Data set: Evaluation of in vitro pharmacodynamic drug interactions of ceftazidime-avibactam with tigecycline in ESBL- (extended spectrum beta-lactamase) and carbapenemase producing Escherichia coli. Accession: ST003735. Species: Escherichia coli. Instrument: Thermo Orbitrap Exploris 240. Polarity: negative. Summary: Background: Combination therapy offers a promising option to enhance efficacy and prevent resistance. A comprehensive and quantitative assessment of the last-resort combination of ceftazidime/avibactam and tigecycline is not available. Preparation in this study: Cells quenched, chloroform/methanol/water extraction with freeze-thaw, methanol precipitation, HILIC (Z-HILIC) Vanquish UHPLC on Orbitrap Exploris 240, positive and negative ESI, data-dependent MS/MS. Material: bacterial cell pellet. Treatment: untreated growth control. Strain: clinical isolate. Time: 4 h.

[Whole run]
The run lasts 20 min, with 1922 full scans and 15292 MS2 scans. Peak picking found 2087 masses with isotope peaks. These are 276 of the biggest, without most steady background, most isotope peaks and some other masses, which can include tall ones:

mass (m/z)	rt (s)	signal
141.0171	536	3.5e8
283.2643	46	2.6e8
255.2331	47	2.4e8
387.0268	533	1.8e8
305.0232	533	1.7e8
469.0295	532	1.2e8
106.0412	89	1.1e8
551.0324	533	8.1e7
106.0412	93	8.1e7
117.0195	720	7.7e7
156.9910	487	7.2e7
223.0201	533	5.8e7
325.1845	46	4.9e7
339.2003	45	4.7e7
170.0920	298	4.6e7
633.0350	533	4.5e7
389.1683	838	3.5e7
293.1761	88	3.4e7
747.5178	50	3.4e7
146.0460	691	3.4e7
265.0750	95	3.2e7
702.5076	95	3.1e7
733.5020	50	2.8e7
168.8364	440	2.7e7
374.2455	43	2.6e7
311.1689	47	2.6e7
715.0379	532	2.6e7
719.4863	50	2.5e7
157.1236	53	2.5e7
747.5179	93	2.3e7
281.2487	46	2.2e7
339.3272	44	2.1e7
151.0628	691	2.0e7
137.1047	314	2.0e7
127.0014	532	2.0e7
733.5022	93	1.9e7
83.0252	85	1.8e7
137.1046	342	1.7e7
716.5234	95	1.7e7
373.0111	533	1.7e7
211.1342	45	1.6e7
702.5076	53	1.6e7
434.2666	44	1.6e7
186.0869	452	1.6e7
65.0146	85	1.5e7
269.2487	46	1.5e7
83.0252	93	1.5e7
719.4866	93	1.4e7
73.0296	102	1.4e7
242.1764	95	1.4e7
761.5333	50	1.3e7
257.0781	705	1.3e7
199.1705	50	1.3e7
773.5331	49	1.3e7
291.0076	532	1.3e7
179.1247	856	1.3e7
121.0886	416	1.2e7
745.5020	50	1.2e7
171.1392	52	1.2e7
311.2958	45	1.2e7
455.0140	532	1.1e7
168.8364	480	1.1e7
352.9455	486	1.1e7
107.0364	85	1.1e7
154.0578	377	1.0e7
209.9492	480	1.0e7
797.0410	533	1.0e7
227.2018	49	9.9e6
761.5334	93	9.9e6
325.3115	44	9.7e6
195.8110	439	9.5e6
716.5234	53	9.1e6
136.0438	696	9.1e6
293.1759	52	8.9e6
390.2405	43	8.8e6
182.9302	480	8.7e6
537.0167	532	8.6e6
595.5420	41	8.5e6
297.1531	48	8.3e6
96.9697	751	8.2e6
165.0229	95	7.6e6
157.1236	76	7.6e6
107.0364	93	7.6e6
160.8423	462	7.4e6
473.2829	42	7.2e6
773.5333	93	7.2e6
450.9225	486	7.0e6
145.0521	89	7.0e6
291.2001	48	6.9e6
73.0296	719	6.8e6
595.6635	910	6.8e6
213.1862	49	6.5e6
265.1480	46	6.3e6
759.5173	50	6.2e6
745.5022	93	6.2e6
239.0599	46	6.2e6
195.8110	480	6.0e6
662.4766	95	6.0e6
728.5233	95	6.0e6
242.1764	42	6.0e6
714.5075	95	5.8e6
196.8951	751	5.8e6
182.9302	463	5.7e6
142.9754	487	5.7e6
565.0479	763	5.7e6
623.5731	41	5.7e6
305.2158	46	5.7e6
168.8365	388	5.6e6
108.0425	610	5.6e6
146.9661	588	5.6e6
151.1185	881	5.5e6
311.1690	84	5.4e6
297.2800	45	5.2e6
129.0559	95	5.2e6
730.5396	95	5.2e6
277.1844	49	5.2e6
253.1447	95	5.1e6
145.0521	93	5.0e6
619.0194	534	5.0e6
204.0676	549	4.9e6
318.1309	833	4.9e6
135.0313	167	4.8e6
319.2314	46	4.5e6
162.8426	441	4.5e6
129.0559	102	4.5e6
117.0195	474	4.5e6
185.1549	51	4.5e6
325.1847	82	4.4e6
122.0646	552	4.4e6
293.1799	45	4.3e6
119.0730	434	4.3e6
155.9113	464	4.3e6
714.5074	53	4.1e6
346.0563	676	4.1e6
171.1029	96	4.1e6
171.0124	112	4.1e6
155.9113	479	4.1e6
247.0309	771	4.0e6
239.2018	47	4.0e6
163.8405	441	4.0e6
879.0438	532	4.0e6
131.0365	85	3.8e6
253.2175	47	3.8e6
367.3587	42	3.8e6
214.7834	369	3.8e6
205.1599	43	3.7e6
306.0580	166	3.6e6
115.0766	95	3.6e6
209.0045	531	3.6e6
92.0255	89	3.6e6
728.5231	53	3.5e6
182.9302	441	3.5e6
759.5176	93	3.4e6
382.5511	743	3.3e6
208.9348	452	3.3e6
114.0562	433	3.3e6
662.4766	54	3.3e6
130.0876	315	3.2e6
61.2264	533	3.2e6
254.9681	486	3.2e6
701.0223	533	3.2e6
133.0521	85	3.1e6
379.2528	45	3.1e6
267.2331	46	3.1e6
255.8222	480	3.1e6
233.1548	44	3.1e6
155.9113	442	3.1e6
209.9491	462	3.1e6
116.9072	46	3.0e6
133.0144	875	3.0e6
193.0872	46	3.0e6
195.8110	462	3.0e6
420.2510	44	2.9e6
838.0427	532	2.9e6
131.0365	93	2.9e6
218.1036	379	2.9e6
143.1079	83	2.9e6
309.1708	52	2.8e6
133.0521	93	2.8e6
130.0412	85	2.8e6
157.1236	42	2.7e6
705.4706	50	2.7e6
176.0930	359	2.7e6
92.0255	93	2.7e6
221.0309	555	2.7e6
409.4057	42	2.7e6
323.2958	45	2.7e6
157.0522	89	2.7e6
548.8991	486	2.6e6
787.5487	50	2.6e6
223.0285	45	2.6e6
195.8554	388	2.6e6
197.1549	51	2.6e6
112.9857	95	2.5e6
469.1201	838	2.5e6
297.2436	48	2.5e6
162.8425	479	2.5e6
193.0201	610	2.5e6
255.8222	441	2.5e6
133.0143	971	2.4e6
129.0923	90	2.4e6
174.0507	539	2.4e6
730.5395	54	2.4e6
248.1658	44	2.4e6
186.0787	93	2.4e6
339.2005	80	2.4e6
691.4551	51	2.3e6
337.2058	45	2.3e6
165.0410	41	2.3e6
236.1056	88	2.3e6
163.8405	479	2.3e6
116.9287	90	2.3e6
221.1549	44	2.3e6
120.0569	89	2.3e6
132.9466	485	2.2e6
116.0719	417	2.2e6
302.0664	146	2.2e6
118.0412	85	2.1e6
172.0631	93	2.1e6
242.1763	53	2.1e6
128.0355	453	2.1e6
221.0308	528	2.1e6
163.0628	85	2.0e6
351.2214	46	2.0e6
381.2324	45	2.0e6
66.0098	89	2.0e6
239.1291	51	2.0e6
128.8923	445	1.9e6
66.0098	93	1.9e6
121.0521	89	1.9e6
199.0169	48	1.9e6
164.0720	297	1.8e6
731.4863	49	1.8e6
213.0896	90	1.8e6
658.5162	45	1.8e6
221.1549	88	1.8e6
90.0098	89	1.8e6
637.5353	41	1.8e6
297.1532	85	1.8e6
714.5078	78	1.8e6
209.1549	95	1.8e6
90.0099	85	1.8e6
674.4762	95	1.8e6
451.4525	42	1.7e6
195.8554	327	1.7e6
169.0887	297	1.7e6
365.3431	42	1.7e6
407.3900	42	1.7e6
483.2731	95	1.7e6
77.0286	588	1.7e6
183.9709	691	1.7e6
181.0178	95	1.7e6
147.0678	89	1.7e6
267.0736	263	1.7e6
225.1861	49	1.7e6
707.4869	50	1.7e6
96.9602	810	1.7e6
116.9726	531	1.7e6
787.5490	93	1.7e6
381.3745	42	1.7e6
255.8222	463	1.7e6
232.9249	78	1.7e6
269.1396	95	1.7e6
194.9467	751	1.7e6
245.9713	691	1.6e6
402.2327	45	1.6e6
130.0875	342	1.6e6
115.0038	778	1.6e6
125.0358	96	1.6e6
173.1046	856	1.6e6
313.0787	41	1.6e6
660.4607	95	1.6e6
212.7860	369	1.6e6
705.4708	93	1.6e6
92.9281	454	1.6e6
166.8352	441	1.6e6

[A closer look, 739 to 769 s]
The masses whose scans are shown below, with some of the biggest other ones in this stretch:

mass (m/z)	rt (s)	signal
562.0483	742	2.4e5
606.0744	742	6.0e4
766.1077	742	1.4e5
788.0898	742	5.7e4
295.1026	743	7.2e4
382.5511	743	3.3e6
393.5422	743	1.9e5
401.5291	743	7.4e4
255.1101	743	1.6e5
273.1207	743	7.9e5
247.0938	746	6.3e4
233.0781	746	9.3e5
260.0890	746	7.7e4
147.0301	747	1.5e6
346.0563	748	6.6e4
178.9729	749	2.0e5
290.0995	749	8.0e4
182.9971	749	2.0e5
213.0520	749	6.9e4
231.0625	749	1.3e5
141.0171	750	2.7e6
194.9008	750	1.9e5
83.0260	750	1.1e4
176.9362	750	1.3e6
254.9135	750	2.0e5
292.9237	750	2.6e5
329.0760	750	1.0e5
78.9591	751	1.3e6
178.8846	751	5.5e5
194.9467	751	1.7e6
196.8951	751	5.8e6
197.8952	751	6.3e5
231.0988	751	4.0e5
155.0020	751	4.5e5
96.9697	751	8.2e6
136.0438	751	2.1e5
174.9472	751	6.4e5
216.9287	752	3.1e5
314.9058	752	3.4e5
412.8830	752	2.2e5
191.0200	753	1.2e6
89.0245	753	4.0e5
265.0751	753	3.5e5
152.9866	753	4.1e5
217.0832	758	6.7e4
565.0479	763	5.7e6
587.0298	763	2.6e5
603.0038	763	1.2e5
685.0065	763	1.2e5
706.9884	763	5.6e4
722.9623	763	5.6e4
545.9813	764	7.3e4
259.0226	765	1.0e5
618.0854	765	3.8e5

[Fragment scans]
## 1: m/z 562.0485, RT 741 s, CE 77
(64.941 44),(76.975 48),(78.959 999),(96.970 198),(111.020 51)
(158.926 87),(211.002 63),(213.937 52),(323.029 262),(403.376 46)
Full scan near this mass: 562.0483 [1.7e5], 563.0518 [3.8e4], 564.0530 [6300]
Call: C15H22N3O16P2-; most likely C15H23N3O16P2 as [M-H]-. No structure assigned.
Peak assignments: 78.959 O3P-; 96.970 H2O4P-; 111.020 C4H3N2O2-; 211.002 C5H8O7P-; 323.029 C9H12N2O9P-
Candidates for C15H23N3O16P2 [M-H]-, with the chance of each: UDP-4-deoxy-4-formamido-arabinopyranose, O=CNC1COC(OP(=O)(O)OP(=O)(O)OCC2OC(n3ccc(=O)[nH]c3=O)C(O)C2O)C(O)C1O (15%); other (85%)

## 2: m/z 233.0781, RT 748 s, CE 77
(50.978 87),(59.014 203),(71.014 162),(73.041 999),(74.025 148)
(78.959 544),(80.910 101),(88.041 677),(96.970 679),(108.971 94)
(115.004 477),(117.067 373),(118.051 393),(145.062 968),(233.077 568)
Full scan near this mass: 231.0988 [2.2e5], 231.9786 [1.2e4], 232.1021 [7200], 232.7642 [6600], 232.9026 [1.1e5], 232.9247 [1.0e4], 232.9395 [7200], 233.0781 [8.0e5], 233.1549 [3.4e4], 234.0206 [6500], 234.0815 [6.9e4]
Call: Ion formula C8H13N2O6-; adduct and structure open.
Peak assignments: 59.014 C2H3O2- (C6H10N2O4 lost); 71.014 C3H3O2- (C5H10N2O4 lost); 73.041 C2H5N2O- (C6H8O5 lost); 74.025 C2H4NO2- (C6H9NO4 lost); 88.041 C3H6NO2- (C5H7NO4 lost); 115.004 C4H3O4- (C4H10N2O2 lost); 117.067 C4H9N2O2- (C4H4O4 lost); 118.051 C4H8NO3- (C4H5NO3 lost); 145.062 C5H9N2O3- (C3H4O3 lost); 233.077 C8H13N2O6- (precursor)

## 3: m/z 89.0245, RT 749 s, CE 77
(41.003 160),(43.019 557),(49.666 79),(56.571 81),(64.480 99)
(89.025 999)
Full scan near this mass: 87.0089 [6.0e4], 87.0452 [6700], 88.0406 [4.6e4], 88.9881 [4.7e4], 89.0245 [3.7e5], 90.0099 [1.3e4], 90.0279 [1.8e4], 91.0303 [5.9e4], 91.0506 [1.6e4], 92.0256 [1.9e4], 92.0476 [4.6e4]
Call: Ion formula C3H5O3-; adduct and structure open.
Peak assignments: 41.003 C2HO- (CH4O2 lost); 43.019 C2H3O- (CH2O2 lost); 89.025 C3H5O3- (precursor)

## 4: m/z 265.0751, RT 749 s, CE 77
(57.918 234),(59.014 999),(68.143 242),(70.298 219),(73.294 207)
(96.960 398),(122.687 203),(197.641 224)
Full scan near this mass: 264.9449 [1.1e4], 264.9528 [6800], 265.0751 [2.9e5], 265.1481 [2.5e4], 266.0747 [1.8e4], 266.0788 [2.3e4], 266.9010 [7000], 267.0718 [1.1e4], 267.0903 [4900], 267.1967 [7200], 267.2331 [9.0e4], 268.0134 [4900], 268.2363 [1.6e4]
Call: Best ion formula, uncertain: C10H17O6S-.
Peak assignments: 59.014 C2H3O2-; 96.960 HO4S- (C10H16O2 lost)

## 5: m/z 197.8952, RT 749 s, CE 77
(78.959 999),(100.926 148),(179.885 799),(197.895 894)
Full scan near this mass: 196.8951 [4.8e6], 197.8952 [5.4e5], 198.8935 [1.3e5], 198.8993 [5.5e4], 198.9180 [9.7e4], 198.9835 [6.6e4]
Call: Reads as inorganic or metal-containing ion.

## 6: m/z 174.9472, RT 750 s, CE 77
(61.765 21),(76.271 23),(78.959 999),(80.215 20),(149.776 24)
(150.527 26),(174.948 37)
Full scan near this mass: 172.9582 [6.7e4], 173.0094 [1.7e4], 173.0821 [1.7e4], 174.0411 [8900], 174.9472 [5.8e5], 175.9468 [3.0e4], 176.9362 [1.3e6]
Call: Best ion formula, uncertain: CH4O6PS-. A better scan would help confirm this.
Peak assignments: 78.959 O3P- (CH4O3S lost); 174.948 CH4O6PS- (precursor)

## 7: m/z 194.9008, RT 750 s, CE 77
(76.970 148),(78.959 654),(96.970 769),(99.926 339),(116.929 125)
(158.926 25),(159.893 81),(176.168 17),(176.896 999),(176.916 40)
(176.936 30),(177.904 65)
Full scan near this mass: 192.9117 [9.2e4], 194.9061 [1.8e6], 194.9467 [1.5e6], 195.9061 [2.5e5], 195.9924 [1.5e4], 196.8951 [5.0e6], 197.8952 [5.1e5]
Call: Reads as inorganic or metal-containing ion. The spectrum may be mixed.

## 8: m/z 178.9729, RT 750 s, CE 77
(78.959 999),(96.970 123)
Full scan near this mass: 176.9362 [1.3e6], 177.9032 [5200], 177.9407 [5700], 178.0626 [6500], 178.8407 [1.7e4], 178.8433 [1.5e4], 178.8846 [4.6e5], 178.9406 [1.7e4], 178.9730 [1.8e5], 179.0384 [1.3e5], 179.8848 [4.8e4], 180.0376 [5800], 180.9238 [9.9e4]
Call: Best ion formula, uncertain: C2H5NaO6P-. Another ion of the same compound would help confirm this. The spectrum may be mixed.
Peak assignments: 78.959 O3P- (C2H5NaO3 lost); 96.970 H2O4P- (C2H3NaO2 lost)

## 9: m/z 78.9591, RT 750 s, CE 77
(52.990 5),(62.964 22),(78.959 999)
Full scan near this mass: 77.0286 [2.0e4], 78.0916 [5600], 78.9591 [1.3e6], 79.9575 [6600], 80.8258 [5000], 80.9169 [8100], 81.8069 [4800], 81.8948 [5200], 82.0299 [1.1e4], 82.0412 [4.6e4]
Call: Best ion formula, uncertain: CClO2-. A better scan would help confirm this.

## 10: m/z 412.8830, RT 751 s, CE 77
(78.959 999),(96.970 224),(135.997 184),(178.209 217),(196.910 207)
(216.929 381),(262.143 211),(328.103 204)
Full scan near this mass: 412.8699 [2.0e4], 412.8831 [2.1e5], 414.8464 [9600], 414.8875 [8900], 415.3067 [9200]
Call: Reads as inorganic or metal-containing ion. A better scan would help confirm this.

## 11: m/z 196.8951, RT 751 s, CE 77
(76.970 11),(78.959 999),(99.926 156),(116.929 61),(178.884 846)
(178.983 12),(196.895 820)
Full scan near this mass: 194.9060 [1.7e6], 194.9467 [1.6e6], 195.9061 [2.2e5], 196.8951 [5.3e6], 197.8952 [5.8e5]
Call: Reads as inorganic or metal-containing ion.

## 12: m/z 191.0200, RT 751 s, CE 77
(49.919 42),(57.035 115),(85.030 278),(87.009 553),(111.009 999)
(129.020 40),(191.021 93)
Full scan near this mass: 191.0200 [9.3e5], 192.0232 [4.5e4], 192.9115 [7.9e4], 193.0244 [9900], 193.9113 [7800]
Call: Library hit: Citric acid; C6H8O7; [M-H]-; O=C(O)CC(O)(CC(=O)O)C(=O)O. Regioisomers cannot be ruled out by MS2.
Peak assignments: 57.035 C3H5O- (C3H2O6 lost); 85.030 C4H5O2- (C2H2O5 lost); 87.009 C3H3O3- (C3H4O4 lost); 111.009 C5H3O3- (CH4O4 lost); 129.020 C5H5O4- (CH2O3 lost); 191.021 C6H7O7- (precursor)

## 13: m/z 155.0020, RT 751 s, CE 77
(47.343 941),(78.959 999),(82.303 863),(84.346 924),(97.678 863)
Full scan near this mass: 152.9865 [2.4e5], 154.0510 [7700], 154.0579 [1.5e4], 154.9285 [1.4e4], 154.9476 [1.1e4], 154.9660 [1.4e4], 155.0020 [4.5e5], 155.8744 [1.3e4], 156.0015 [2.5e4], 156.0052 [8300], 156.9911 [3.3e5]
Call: Best ion formula, uncertain: C3H7O5S-. A better scan would help confirm this. Some main peaks are unassigned, so the spectrum may be mixed.

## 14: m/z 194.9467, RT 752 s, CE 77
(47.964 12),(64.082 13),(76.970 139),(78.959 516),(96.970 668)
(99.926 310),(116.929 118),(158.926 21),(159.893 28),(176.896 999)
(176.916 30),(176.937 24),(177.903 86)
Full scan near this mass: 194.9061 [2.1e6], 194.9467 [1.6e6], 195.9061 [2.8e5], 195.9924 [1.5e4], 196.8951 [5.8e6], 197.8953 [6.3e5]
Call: Reads as inorganic or metal-containing ion. The spectrum may be mixed.

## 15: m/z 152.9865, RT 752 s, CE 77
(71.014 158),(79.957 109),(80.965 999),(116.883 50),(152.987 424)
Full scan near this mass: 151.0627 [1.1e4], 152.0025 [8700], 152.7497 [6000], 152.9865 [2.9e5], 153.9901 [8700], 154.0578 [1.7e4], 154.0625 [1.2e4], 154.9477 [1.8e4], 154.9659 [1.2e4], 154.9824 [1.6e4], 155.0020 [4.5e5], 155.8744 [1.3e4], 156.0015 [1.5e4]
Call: Tentatively 3-Sulfopropanoic acid, O=C(O)CCS(=O)(=O)O (C3H6O5S, [M-H]-).
Peak assignments: 71.014 C3H3O2- (H2O3S lost); 80.965 HO3S- (C3H4O2 lost); 152.987 C3H5O5S- (precursor)
Candidates for C3H6O5S [M-H]-, with the chance of each: 3-Sulfopropanoic acid, O=C(O)CCS(=O)(=O)O (58%); 3-hydroxy-2-oxopropane-1-sulfonic acid, O=C(CO)CS(=O)(=O)O (5%); other (37%)

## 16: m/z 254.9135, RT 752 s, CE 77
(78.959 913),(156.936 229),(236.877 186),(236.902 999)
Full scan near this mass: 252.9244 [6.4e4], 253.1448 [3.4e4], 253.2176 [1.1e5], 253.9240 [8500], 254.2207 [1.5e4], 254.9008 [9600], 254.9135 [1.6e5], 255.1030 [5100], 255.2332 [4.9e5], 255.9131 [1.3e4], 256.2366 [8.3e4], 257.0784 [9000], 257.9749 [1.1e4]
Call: Reads as inorganic or metal-containing ion. The spectrum may be mixed.

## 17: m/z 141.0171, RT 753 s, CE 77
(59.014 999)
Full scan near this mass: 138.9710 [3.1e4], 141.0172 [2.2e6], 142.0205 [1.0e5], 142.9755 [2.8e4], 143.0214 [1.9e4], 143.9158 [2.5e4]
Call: Best ion formula, uncertain: C4H6NaO4-. Another ion of the same compound would help confirm this.
Peak assignments: 59.014 C2H3O2- (C2H3NaO2 lost)

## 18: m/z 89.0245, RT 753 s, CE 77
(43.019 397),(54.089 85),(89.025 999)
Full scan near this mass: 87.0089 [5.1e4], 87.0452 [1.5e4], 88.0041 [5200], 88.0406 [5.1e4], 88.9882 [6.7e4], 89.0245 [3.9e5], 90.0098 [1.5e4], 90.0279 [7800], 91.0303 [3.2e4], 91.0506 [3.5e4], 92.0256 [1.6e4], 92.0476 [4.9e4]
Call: Ion formula C3H5O3-; adduct and structure open. A better scan would help confirm this.
Peak assignments: 43.019 C2H3O- (CH2O2 lost); 89.025 C3H5O3- (precursor)

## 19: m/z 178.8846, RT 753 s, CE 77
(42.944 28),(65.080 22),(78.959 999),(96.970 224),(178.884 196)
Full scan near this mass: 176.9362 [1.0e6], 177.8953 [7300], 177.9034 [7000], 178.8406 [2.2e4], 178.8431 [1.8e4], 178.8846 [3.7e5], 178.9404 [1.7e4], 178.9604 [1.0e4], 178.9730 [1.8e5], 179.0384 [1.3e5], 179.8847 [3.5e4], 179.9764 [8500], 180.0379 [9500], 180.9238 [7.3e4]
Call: Reads as inorganic or metal-containing ion. The spectrum may be mixed.

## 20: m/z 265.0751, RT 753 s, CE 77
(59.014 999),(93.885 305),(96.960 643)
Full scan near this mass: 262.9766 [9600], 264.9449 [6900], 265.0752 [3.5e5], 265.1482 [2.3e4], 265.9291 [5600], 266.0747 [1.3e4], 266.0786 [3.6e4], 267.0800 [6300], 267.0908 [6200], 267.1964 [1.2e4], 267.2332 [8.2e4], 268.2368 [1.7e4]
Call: Best ion formula, uncertain: C10H17O6S-.
Peak assignments: 59.014 C2H3O2-; 96.960 HO4S- (C10H16O2 lost)

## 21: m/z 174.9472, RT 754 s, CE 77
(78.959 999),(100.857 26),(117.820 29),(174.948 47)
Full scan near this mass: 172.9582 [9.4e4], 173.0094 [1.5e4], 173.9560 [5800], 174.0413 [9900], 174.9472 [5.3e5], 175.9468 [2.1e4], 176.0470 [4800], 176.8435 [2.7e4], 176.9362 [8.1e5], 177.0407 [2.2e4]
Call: Best ion formula, uncertain: CH4O6PS-. A better scan would help confirm this.
Peak assignments: 78.959 O3P- (CH4O3S lost); 174.948 CH4O6PS- (precursor)

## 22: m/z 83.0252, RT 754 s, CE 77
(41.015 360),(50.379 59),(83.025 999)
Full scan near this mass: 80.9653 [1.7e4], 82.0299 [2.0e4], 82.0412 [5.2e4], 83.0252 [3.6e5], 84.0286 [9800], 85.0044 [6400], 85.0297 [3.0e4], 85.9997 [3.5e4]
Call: C3H3N2O-; most likely C3H4N2O as [M-H]-. No structure assigned. A better scan would help confirm this.
Candidates for C3H4N2O [M-H]-, with the chance of each: 1,3-Dihydroimidazol-2-one, O=c1[nH]cc[nH]1 (10%); other (90%)

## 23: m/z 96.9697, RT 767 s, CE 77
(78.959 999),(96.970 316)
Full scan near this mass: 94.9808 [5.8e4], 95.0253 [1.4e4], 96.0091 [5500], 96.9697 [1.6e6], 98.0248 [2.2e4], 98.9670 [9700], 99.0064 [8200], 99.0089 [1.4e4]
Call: Ion formula H2O4P-; adduct and structure open. Possibly formed in the source.
Peak assignments: 78.959 O3P- (H2O lost); 96.970 H2O4P- (precursor)

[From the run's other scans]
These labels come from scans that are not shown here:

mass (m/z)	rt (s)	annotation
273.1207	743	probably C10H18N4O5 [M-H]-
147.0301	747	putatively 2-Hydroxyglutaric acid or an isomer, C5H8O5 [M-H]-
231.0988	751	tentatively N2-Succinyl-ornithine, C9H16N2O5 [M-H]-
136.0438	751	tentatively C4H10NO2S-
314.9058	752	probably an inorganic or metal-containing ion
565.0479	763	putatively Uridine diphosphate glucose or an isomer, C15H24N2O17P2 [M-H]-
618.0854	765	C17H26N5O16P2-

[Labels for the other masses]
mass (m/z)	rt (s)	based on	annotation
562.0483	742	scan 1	probably C15H23N3O16P2 [M-H]-
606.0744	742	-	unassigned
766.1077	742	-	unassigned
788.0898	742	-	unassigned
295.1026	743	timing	probably [M+Na-2H]- of the molecule that gives 273.1207 (C10H18N4O5)
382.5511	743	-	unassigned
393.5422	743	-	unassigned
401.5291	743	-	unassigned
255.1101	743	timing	probably [M-H-H2O]- of the molecule that gives 273.1207 (C10H18N4O5)
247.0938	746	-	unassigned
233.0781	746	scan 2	C8H13N2O6-
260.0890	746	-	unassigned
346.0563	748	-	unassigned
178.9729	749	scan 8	tentatively C2H5NaO6P- (the spectrum may be mixed)
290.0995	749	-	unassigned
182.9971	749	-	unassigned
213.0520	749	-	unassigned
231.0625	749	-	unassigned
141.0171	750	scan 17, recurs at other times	tentatively C4H6NaO4- (perhaps background, or a peak's tail)
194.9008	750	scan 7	probably an inorganic or metal-containing ion
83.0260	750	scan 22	probably C3H4N2O [M-H]-
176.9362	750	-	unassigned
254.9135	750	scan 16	probably an inorganic or metal-containing ion
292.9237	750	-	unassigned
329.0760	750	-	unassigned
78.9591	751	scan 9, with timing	CClO2-, probably an in-source fragment of the molecule that gives 96.9697 (H2O4P-)
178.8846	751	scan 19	probably an inorganic or metal-containing ion
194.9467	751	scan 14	probably an inorganic or metal-containing ion
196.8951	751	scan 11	probably an inorganic or metal-containing ion
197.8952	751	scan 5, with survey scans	probably an isotope peak of 196.8951
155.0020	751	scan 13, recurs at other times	tentatively C3H7O5S- (the spectrum may be mixed) (perhaps background, or a peak's tail)
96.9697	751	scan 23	probably H2O4P-
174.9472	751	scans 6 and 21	tentatively CH4O6PS-
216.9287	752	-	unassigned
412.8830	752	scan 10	probably an inorganic or metal-containing ion
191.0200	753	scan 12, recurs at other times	putatively Citric acid, C6H8O7 [M-H]- (perhaps background, or a peak's tail)
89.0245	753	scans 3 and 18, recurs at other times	C3H5O3- (perhaps background, or a peak's tail)
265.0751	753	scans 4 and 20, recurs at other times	tentatively C10H17O6S- (perhaps background, or a peak's tail)
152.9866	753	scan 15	tentatively 3-Sulfopropanoic acid, C3H6O5S [M-H]-
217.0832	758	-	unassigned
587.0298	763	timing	probably [M+Na-2H]- of the molecule that gives 565.0479 (putatively Uridine diphosphate glucose or an isomer)
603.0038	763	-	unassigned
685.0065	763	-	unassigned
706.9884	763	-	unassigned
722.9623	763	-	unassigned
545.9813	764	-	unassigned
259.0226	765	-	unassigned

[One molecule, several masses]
- At 743 s, 3 masses probably come from one molecule, C10H18N4O5: 273.1207 [M-H]-, 295.1026 [M+Na-2H]- and 255.1101 [M-H-H2O]-.
- At 763 s, 2 masses probably come from one molecule, putatively Uridine diphosphate glucose or an isomer (C15H24N2O17P2): 565.0479 [M-H]- and 587.0298 [M+Na-2H]-.